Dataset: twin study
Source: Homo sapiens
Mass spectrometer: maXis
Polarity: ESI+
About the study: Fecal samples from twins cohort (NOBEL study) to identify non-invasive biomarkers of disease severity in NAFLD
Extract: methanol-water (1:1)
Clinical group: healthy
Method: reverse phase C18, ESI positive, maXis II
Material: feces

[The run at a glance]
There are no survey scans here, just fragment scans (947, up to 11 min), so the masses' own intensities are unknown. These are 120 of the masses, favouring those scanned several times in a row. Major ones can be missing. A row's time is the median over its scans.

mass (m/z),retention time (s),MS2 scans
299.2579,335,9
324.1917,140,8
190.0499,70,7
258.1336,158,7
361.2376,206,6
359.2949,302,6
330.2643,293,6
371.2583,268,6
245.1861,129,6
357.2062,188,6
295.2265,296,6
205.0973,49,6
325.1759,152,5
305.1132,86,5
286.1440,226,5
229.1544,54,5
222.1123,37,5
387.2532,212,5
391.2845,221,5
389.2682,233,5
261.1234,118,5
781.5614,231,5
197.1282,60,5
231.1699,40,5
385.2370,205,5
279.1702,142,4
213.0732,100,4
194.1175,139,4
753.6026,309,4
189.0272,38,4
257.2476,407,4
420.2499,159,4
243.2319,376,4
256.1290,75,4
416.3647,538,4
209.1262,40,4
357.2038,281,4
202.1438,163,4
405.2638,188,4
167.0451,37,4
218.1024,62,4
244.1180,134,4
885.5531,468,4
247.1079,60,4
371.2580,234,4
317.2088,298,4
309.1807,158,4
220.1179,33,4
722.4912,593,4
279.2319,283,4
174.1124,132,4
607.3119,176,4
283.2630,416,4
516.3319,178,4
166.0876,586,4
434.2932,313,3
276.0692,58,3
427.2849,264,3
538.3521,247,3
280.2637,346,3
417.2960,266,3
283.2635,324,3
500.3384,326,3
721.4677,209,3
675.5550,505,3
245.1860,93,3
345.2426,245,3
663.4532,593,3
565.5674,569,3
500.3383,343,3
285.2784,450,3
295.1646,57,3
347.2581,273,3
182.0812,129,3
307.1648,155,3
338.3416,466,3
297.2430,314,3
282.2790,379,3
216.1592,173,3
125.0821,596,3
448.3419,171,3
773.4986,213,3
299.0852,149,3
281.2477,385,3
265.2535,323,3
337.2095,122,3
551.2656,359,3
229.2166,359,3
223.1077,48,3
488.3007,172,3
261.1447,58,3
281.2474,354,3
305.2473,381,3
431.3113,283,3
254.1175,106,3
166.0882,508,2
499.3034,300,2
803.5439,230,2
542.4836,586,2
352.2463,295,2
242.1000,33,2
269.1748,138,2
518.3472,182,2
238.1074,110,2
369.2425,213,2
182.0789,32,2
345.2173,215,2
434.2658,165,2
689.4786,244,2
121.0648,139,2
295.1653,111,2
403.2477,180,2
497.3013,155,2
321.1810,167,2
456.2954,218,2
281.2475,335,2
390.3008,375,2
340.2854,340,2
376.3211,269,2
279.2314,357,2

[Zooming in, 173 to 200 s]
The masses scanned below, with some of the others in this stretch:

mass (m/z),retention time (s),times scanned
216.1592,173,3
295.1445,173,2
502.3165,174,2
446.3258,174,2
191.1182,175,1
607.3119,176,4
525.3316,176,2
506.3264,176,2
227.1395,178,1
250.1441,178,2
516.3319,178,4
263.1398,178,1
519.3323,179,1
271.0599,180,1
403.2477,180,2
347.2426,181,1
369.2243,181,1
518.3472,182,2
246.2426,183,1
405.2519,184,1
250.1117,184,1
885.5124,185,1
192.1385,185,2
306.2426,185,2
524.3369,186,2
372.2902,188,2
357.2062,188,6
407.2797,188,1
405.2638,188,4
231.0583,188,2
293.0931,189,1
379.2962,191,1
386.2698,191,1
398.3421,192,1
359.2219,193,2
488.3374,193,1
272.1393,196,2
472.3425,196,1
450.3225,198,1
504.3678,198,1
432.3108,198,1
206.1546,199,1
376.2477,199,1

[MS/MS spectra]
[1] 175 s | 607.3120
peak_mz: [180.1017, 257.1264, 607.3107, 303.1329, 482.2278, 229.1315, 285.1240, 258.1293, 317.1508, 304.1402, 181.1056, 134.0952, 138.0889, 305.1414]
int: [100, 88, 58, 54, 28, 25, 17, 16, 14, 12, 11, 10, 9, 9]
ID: Ion C33H43N4O7+, likely [M+H]+ of C33H42N4O7; structure open. Estimated probability 0.83. Likely class: Tetrapyrroles and derivatives. A better scan would help confirm this.
Peak assignments:
  m/z 180.1017 C10H14NO2+
  m/z 257.1264 C12H19NO5+•
  m/z 285.1240 C16H17N2O3+
  m/z 303.1329 C16H19N2O4+
  m/z 304.1402 C13H22NO7+
  m/z 317.1508 C17H21N2O4+
  m/z 482.2278 C26H32N3O6+ (C7H11NO lost)
  m/z 607.3107 C33H43N4O7+ precursor

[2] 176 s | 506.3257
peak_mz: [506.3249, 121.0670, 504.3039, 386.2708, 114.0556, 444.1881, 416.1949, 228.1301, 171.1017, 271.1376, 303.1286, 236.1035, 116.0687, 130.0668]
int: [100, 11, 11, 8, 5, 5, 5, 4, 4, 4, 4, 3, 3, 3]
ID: Fragments with one fitting formula: 171.1017 C9H15O3+, 114.0556 C5H8NO2+.

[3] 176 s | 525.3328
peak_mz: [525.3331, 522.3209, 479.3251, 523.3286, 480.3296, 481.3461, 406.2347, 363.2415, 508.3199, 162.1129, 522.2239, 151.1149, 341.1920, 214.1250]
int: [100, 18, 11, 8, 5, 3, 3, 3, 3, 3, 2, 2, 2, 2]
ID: Losses from the precursor: CH2O2 to 479.3251. Fragments with one fitting formula: 162.1129 C7H16NO3+.

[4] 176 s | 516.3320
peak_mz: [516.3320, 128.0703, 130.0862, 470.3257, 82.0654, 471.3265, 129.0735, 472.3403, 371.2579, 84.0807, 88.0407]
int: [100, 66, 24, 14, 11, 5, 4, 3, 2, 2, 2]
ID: Ion C30H46NO6+; neutral C30H45NO6, RDBE 9; structure open.
Peak assignments:
  m/z 82.0654 C5H8N+
  m/z 128.0703 C6H10NO2+
  m/z 130.0862 C6H12NO2+
  m/z 470.3257 C29H44NO4+ (CH2O2 lost)
  m/z 472.3403 C29H46NO4+ (CO2 lost)
  m/z 516.3320 C30H46NO6+ precursor

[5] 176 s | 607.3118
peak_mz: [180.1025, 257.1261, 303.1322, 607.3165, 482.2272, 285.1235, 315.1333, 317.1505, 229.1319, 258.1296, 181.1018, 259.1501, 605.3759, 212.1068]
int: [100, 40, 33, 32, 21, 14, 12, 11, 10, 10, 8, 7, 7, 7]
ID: Ion C33H43N4O7+, likely [M+H]+ of C33H42N4O7; structure open. A better scan would help confirm this. Estimated probability 0.83.
Peak assignments:
  m/z 180.1025 C10H14NO2+
  m/z 181.1018 C14H13+
  m/z 212.1068 C14H14NO+
  m/z 257.1261 C12H19NO5+•
  m/z 285.1235 C16H17N2O3+
  m/z 303.1322 C16H19N2O4+
  m/z 315.1333 C17H19N2O4+
  m/z 317.1505 C17H21N2O4+
  m/z 482.2272 C26H32N3O6+ (C7H11NO lost)
  m/z 607.3165 C33H43N4O7+ precursor

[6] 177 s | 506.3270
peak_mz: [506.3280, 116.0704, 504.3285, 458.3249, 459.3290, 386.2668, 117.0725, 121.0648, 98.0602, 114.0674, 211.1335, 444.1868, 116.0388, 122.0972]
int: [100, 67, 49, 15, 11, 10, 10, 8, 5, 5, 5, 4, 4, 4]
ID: Losses from the precursor: CH4S to 458.3249. Fragments with one fitting formula: 122.0972 C8H12N+, 121.0648 C8H9O+, 116.0704 C5H10NO2+, 98.0602 C5H8NO+.

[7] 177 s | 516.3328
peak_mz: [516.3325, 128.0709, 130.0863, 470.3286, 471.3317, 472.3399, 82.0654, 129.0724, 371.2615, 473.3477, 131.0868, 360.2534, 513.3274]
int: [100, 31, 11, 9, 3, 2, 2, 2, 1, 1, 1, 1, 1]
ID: Tentative composition C30H46NO6+. A better scan would help confirm this. Estimated probability 0.79.
Peak assignments:
  m/z 82.0654 C5H8N+
  m/z 128.0709 C6H10NO2+
  m/z 130.0863 C6H12NO2+
  m/z 470.3286 C29H44NO4+ (CH2O2 lost)
  m/z 472.3399 C29H46NO4+ (CO2 lost)
  m/z 516.3325 C30H46NO6+ precursor

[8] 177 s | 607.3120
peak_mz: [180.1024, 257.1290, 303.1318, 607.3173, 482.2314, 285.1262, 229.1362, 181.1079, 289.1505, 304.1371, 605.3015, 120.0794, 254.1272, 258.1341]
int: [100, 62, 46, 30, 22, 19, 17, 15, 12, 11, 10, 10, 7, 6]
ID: Ion C33H43N4O7+, likely [M+H]+ of C33H42N4O7; structure open. Estimated probability 0.83. Likely class: Tetrapyrroles and derivatives. A better scan would help confirm this.
Peak assignments:
  m/z 180.1024 C10H14NO2+
  m/z 254.1272 C15H16N3O+
  m/z 257.1290 C15H17N2O2+
  m/z 285.1262 C21H17O+
  m/z 289.1505 C11H21N4O5+
  m/z 303.1318 C13H21NO7+•
  m/z 482.2314 C31H32NO4+
  m/z 607.3173 C33H43N4O7+ precursor

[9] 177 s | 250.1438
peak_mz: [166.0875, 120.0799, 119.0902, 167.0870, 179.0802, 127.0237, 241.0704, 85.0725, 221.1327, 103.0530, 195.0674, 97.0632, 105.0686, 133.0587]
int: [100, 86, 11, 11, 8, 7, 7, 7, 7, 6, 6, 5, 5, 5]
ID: Ion formula C14H20NO3+; adduct and structure open. A better scan would help confirm this.

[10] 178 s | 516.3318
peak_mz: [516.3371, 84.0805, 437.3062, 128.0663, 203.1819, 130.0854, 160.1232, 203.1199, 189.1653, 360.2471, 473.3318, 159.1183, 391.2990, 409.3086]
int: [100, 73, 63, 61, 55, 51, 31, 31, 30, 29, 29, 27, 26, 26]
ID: Fragments with one fitting formula: 84.0805 C5H10N+. Possible markers: 84.0805 (lysine or pipecolate immonium).

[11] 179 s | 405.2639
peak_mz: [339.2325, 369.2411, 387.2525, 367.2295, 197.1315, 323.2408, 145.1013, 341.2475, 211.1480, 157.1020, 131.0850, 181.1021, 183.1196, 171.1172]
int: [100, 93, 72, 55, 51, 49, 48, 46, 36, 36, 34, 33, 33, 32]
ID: Ion formula C24H37O5+; adduct and structure open. Estimated probability 0.99. Likely class: Steroids and steroid derivatives.
Peak assignments:
  m/z 131.0850 C10H11+
  m/z 145.1013 C11H13+
  m/z 157.1020 C12H13+
  m/z 171.1172 C13H15+
  m/z 197.1315 C15H17+
  m/z 211.1480 C16H19+ (C8H18O5 lost)
  m/z 339.2325 C23H31O2+
  m/z 341.2475 C23H33O2+ (CH2O2 + H2O lost)
  m/z 369.2411 C24H33O3+ (2 H2O lost)
  m/z 387.2525 C24H35O4+ (H2O lost)

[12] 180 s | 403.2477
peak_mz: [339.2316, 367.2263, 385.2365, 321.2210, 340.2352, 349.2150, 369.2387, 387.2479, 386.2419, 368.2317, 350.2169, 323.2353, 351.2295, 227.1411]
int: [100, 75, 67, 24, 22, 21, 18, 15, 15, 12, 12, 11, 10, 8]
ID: Tentative: Dehydrocholic acid (C24H34O5, [M+H]+), CC(CCC(=O)O)C1CCC2C3C(=O)CC4CC(=O)CCC4(C)C3CC(=O)C12C, or a close isomer.
Peak assignments:
  m/z 321.2210 C23H29O+
  m/z 339.2316 C23H31O2+ (CH2O2 + H2O lost)
  m/z 349.2150 C24H29O2+ (3 H2O lost)
  m/z 367.2263 C24H31O3+ (2 H2O lost)
  m/z 385.2365 C24H33O4+ (H2O lost)

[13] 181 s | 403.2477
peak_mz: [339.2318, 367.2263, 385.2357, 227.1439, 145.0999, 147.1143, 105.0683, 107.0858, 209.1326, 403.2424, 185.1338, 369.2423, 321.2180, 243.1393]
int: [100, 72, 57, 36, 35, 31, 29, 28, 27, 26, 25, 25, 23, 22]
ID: Ion formula C24H35O5+; adduct and structure open.

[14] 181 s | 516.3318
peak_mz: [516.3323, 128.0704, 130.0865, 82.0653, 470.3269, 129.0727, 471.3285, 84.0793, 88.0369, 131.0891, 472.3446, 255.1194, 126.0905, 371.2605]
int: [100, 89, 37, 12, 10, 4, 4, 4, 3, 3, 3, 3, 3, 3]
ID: Tentative composition C30H46NO6+. A better scan would help confirm this. Estimated probability 0.79.
Peak assignments:
  m/z 82.0653 C5H8N+
  m/z 128.0704 C6H10NO2+
  m/z 130.0865 C6H12NO2+
  m/z 470.3269 C29H44NO4+ (CH2O2 lost)

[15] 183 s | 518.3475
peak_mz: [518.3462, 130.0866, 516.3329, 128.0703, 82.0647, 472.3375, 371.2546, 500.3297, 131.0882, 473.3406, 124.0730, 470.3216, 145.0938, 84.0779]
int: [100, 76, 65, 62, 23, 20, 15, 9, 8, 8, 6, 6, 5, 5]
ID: Tentative composition C30H48NO6+. A better scan would help confirm this. Estimated probability 0.79.
Peak assignments:
  m/z 82.0647 C5H8N+
  m/z 128.0703 C6H10NO2+
  m/z 130.0866 C6H12NO2+
  m/z 518.3462 C30H48NO6+ precursor

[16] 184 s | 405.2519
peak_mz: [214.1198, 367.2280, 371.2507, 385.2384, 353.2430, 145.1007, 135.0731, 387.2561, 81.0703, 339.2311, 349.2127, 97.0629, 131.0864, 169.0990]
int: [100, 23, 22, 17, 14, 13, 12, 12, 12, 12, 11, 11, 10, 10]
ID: Fragments with one fitting formula: 145.1007 C11H13+, 81.0703 C6H9+.

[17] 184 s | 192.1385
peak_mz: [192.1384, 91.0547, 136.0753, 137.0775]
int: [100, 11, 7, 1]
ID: Ion C12H18NO+, likely [M+H]+ of C12H17NO; structure open. Estimated probability 0.90.
Possible structures for C12H17NO [M+H]+ (probability):
  N-(2-methylpropyl)-2-phenylacetamide, CC(C)CNC(=O)Cc1ccccc1, p=27%
  N-butyl-2-phenylacetamide, CCCCNC(=O)Cc1ccccc1, p=5%
  N-tert-butyl-2-phenylacetamide, CC(C)(C)NC(=O)Cc1ccccc1, p=5%
  none of these, p=63%
Peak assignments:
  m/z 91.0547 C7H7+ (C5H11NO lost)
  m/z 136.0753 C8H10NO+ (C4H8 lost)
  m/z 192.1384 C12H18NO+ precursor

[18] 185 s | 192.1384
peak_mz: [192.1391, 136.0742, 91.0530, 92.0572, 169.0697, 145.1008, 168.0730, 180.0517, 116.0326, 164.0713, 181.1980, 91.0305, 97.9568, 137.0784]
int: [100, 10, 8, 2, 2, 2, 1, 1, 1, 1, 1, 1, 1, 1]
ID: Tentative composition C12H18NO+.

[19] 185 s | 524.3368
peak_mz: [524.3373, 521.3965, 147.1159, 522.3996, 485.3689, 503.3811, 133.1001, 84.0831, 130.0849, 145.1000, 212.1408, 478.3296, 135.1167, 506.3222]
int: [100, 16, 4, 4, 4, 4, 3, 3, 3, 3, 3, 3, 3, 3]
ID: Losses from the precursor: CH2O2 to 478.3296. Fragments with one fitting formula: 147.1159 C11H15+, 135.1167 C10H15+.

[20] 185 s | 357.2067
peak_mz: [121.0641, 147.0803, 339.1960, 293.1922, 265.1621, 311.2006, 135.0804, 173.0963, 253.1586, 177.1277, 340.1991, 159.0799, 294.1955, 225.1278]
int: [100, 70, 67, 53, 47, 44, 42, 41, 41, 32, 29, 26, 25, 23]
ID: Ion C22H29O4+, likely [M+H]+ of C22H28O4; structure open. Estimated probability 0.95. Likely class: Steroids and steroid derivatives.
Possible structures for C22H28O4 [M+H]+ (probability):
  CC(C(=O)O)C1CCC2C3CCC4=CC(=O)C=CC4(C)C3C(=O)CC12C, p=8%
  CC1CC2C3CCC4=CC(=O)C=CC4(C)C3CCC2(C)C1C(=O)C(=O)O, p=5%
  CC(C(=O)O)C1CCC2C3CCC4=CC(=O)C=CC4(C)C3CC(=O)C12C (in silico), p=5%
  CC1CC2C3CCC4=CC(=O)C=CC4(C)C34OC4CC2(C)C1C(=O)CO, p=4%
  none of these, p=78%
Peak assignments:
  m/z 121.0641 C8H9O+
  m/z 135.0804 C9H11O+
  m/z 147.0803 C10H11O+
  m/z 159.0799 C11H11O+ (C11H18O3 lost)
  m/z 173.0963 C12H13O+ (C10H16O3 lost)
  m/z 177.1277 C12H17O+ (C10H12O3 lost)
  m/z 225.1278 C16H17O+ (C6H12O3 lost)
  m/z 253.1586 C18H21O+ (C4H8O3 lost)
  m/z 311.2006 C21H27O2+ (CH2O2 lost)
  m/z 339.1960 C22H27O3+ (H2O lost)

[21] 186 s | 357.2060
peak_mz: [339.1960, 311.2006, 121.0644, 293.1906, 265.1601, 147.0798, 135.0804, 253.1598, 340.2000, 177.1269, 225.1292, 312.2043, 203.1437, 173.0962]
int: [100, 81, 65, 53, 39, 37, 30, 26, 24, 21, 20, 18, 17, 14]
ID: Ion C22H29O4+, likely [M+H]+ of C22H28O4; structure open. Estimated probability 0.98. Likely class: Steroids and steroid derivatives.
Possible structures for C22H28O4 [M+H]+ (probability):
  CC(C(=O)O)C1CCC2C3CCC4=CC(=O)C=CC4(C)C3C(=O)CC12C, p=8%
  CC1CC2C3CCC4=CC(=O)C=CC4(C)C3CCC2(C)C1C(=O)C(=O)O, p=5%
  CC(C(=O)O)C1CCC2C3CCC4=CC(=O)C=CC4(C)C3CC(=O)C12C (in silico), p=5%
  CC1CC2C3CCC4=CC(=O)C=CC4(C)C34OC4CC2(C)C1C(=O)CO, p=4%
  none of these, p=78%
Peak assignments:
  m/z 121.0644 C8H9O+
  m/z 135.0804 C9H11O+
  m/z 147.0798 C10H11O+
  m/z 173.0962 C12H13O+ (C10H16O3 lost)
  m/z 177.1269 C12H17O+ (C10H12O3 lost)
  m/z 203.1437 C14H19O+ (C8H10O3 lost)
  m/z 253.1598 C18H21O+ (C4H8O3 lost)
  m/z 293.1906 C21H25O+ (CH2O2 + H2O lost)
  m/z 311.2006 C21H27O2+ (CH2O2 lost)
  m/z 339.1960 C22H27O3+ (H2O lost)

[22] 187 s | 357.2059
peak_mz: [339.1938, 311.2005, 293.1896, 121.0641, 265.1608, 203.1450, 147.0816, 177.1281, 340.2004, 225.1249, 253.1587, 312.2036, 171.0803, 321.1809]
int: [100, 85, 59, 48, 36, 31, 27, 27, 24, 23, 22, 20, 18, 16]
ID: Ion C22H29O4+, likely [M+H]+ of C22H28O4; structure open. Estimated probability 0.96. Likely class: Steroids and steroid derivatives.
Possible structures for C22H28O4 [M+H]+ (probability):
  CC(C(=O)O)C1CCC2C3CCC4=CC(=O)C=CC4(C)C3C(=O)CC12C, p=8%
  CC1CC2C3CCC4=CC(=O)C=CC4(C)C3CCC2(C)C1C(=O)C(=O)O, p=5%
  CC(C(=O)O)C1CCC2C3CCC4=CC(=O)C=CC4(C)C3CC(=O)C12C (in silico), p=5%
  CC1CC2C3CCC4=CC(=O)C=CC4(C)C34OC4CC2(C)C1C(=O)CO, p=4%
  none of these, p=78%
Peak assignments:
  m/z 121.0641 C8H9O+
  m/z 171.0803 C12H11O+ (C10H18O3 lost)
  m/z 177.1281 C12H17O+ (C10H12O3 lost)
  m/z 253.1587 C18H21O+ (C4H8O3 lost)
  m/z 293.1896 C21H25O+ (CH2O2 + H2O lost)
  m/z 311.2005 C21H27O2+ (CH2O2 lost)
  m/z 339.1938 C22H27O3+ (H2O lost)

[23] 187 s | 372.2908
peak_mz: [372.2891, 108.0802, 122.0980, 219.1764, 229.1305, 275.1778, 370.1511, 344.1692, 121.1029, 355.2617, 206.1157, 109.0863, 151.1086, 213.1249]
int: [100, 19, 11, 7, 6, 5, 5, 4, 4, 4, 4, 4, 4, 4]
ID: Fragments with one fitting formula: 108.0802 C7H10N+.

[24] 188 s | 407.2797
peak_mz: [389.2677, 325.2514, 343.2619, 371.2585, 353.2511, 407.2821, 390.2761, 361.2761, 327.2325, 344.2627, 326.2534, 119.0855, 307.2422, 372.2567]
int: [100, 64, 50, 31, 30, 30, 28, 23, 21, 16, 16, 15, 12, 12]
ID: Ion formula C24H39O5+; adduct and structure open. Estimated probability 0.99.
Peak assignments:
  m/z 119.0855 C9H11+
  m/z 307.2422 C23H31+
  m/z 325.2514 C23H33O+
  m/z 327.2325 C22H31O2+
  m/z 343.2619 C23H35O2+ (CH2O2 + H2O lost)
  m/z 371.2585 C24H35O3+ (2 H2O lost)
  m/z 389.2677 C24H37O4+ (H2O lost)
  m/z 390.2761 C24H38O4+•
  m/z 407.2821 C24H39O5+ precursor

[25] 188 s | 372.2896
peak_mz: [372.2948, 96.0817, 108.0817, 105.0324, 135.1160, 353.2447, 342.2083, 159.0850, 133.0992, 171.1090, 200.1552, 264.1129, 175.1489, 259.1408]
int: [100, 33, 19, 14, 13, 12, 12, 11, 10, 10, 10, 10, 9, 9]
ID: Fragments with one fitting formula: 135.1160 C10H15+.

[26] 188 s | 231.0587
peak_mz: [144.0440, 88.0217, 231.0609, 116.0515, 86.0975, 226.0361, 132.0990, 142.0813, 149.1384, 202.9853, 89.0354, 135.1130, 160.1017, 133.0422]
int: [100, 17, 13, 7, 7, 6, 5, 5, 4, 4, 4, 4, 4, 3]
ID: Tentative composition C12H11N2OS+. The call may need more than this one scan. Estimated probability 0.84.
Possible structures for C12H10N2OS [M+H]+ (probability):
  3-(4,5-dihydro-1,3-thiazole-2-carbonyl)-1H-indole, O=C(C1=NCCS1)c1c[nH]c2ccccc12, p=40%
  none of these, p=60%
Peak assignments:
  m/z 88.0217 C3H6NS+ (C9H5NO lost)
  m/z 144.0440 C9H6NO+ (C3H5NS lost)
  m/z 231.0609 C12H11N2OS+ precursor

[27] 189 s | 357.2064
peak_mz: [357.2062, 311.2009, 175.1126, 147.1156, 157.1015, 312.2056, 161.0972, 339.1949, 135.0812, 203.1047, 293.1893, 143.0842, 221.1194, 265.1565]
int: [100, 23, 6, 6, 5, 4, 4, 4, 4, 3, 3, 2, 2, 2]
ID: Ion C22H29O4+, likely [M+H]+ of C22H28O4; structure open. Estimated probability 0.91. Likely class: Steroids and steroid derivatives. A better scan would help confirm this.
Possible structures for C22H28O4 [M+H]+ (probability):
  CC(C(=O)O)C1CCC2C3CCC4=CC(=O)C=CC4(C)C3C(=O)CC12C, p=7%
  CC1CC2C3CCC4=CC(=O)C=CC4(C)C3CCC2(C)C1C(=O)C(=O)O, p=5%
  CC(C(=O)O)C1CCC2C3CCC4=CC(=O)C=CC4(C)C3CC(=O)C12C (in silico), p=4%
  CC1CC2C3CCC4=CC(=O)C=CC4(C)C34OC4CC2(C)C1C(=O)CO, p=4%
  none of these, p=80%
Peak assignments:
  m/z 135.0812 C9H11O+
  m/z 157.1015 C12H13+
  m/z 293.1893 C21H25O+ (CH2O2 + H2O lost)
  m/z 311.2009 C21H27O2+ (CH2O2 lost)
  m/z 339.1949 C22H27O3+ (H2O lost)
  m/z 357.2062 C22H29O4+ precursor

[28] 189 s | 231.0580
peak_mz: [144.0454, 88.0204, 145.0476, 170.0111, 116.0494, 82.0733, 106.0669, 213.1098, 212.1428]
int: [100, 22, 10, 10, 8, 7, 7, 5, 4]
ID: Tentative composition C12H11N2OS+. The call may need more than this one scan.

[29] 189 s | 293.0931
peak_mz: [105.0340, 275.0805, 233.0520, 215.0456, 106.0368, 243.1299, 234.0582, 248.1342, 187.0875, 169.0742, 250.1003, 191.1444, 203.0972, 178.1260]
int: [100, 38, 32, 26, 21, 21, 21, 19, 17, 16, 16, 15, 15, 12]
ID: Losses from the precursor: C6H6 to 215.0456.

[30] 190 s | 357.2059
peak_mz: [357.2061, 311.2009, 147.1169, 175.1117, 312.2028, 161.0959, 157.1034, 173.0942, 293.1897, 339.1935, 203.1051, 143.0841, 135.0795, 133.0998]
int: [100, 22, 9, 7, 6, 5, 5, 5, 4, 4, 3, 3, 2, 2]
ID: Ion C22H29O4+, likely [M+H]+ of C22H28O4; structure open. Estimated probability 0.92.
Possible structures for C22H28O4 [M+H]+ (probability):
  CC(C(=O)O)C1CCC2C3C=CC4=CC(=O)CCC4(C)C3CC(=O)C12C, p=13%
  CC(O)(C(=O)O)C1=CCC2C3CCC4=CC(=O)CCC4(C)C3=CCC12C, p=5%
  none of these, p=82%
Peak assignments:
  m/z 135.0795 C9H11O+
  m/z 147.1169 C11H15+
  m/z 161.0959 C11H13O+ (C11H16O3 lost)
  m/z 175.1117 C12H15O+ (C10H14O3 lost)
  m/z 293.1897 C21H25O+ (CH2O2 + H2O lost)
  m/z 311.2009 C21H27O2+ (CH2O2 lost)
  m/z 339.1935 C22H27O3+ (H2O lost)
  m/z 357.2061 C22H29O4+ precursor

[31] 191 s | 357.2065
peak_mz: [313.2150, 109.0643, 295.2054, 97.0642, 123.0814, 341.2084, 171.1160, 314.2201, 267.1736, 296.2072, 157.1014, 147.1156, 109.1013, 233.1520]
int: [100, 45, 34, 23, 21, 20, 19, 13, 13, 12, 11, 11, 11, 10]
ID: Ion C22H29O4+, likely [M+H]+ of C22H28O4; structure open. Estimated probability 0.90. Likely class: Steroids and steroid derivatives.
Peak assignments:
  m/z 97.0642 C6H9O+
  m/z 109.0643 C7H9O+
  m/z 109.1013 C8H13+
  m/z 157.1014 C12H13+
  m/z 171.1160 C13H15+ (C9H14O4 lost)
  m/z 267.1736 C19H23O+ (C3H6O3 lost)
  m/z 295.2054 C21H27O+ (CH2O3 lost)
  m/z 313.2150 C21H29O2+ (CO2 lost)

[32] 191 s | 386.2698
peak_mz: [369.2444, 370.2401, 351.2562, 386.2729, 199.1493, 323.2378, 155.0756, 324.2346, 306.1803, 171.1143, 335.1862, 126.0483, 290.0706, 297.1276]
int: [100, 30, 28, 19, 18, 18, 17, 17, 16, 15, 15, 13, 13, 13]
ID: Losses from the precursor: NH3 to 369.2444.

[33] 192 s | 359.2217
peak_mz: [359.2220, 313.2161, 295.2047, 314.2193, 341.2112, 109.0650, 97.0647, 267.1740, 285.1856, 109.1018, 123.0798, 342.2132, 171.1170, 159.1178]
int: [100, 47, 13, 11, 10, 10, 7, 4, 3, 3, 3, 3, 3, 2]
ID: Ion formula C22H31O4+; adduct and structure open. Estimated probability 1.00. Likely class: Steroids and steroid derivatives.
Peak assignments:
  m/z 97.0647 C6H9O+
  m/z 109.0650 C7H9O+
  m/z 109.1018 C8H13+
  m/z 123.0798 C8H11O+
  m/z 171.1170 C13H15+ (C9H16O4 lost)
  m/z 267.1740 C19H23O+ (C3H8O3 lost)
  m/z 285.1856 C19H25O2+ (C3H6O2 lost)
  m/z 295.2047 C21H27O+ (CH2O2 + H2O lost)
  m/z 313.2161 C21H29O2+ (CH2O2 lost)
  m/z 341.2112 C22H29O3+ (H2O lost)
  m/z 359.2220 C22H31O4+ precursor

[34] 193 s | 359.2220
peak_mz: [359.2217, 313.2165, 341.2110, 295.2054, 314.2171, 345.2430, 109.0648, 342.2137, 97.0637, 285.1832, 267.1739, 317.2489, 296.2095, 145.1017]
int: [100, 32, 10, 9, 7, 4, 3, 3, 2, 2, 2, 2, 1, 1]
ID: Ion formula C22H31O4+; adduct and structure open. Estimated probability 1.00. Likely class: Steroids and steroid derivatives.
Peak assignments:
  m/z 109.0648 C7H9O+
  m/z 145.1017 C11H13+
  m/z 267.1739 C19H23O+ (C3H8O3 lost)
  m/z 285.1832 C19H25O2+ (C3H6O2 lost)
  m/z 295.2054 C21H27O+ (CH2O2 + H2O lost)
  m/z 313.2165 C21H29O2+ (CH2O2 lost)
  m/z 341.2110 C22H29O3+ (H2O lost)
  m/z 359.2217 C22H31O4+ precursor

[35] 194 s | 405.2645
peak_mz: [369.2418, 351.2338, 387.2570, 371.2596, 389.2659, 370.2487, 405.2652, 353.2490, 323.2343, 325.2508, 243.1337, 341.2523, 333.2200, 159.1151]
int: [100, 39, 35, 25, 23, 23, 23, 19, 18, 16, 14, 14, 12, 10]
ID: Ion C24H37O5+, likely [M+H]+ of C24H36O5; structure open.

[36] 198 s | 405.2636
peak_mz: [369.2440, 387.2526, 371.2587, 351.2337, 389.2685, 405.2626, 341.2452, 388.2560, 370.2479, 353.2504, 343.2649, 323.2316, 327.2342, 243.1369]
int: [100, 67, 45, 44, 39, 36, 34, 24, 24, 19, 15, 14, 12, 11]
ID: Ion formula C24H37O5+; adduct and structure open. A better scan would help confirm this.

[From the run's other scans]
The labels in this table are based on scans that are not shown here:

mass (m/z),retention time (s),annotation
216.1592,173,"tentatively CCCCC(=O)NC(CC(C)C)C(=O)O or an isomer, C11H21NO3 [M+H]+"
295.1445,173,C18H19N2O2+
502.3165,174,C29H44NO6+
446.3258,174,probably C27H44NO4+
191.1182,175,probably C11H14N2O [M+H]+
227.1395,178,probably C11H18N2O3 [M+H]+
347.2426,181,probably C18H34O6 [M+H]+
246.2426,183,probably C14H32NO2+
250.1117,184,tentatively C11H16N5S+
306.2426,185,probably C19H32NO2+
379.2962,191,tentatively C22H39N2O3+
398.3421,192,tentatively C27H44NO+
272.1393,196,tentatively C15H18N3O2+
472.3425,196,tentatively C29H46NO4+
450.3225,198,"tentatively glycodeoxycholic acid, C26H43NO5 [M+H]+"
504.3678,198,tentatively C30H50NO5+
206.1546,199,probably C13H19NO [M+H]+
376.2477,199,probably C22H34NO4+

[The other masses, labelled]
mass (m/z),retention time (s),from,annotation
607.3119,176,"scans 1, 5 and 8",probably C33H42N4O7 [M+H]+
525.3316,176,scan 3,unlabelled
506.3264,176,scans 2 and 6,unlabelled
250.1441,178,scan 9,probably C14H20NO3+
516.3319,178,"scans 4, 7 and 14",C30H46NO6+
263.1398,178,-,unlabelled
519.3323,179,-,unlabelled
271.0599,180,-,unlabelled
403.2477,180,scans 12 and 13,"tentatively Dehydrocholic acid or an isomer, C24H34O5 [M+H]+"
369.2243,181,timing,probably [M+Na]+ of the molecule that gives 347.2426 (C18H34O6)
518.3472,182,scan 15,tentatively C30H48NO6+
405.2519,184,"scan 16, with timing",probably [2M+Na]+ of the molecule that gives 192.1385 (C12H17NO)
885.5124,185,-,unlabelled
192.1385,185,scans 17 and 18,probably C12H17NO [M+H]+
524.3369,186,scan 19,unlabelled
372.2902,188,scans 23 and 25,unlabelled
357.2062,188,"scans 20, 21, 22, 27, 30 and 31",probably C22H28O4 [M+H]+
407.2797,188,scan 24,C24H39O5+
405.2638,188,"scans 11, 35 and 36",probably C24H36O5 [M+H]+
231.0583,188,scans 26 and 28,tentatively C12H11N2OS+
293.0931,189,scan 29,unlabelled
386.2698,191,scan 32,unlabelled
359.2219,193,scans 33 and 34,C22H31O4+
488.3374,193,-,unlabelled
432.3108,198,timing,probably [M+H-H2O]+ of the molecule that gives 450.3225 (tentatively glycodeoxycholic acid)

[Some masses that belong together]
- At 181 s, 2 masses probably come from one molecule, C18H34O6: 347.2426 [M+H]+ and 369.2243 [M+Na]+.
- At 185 s, 2 masses probably come from one molecule, C12H17NO: 192.1385 [M+H]+ and 405.2519 [2M+Na]+.
- At 198 s, 2 masses probably come from one molecule, tentatively glycodeoxycholic acid (C26H43NO5): 450.3225 [M+H]+ and 432.3108 [M+H-H2O]+.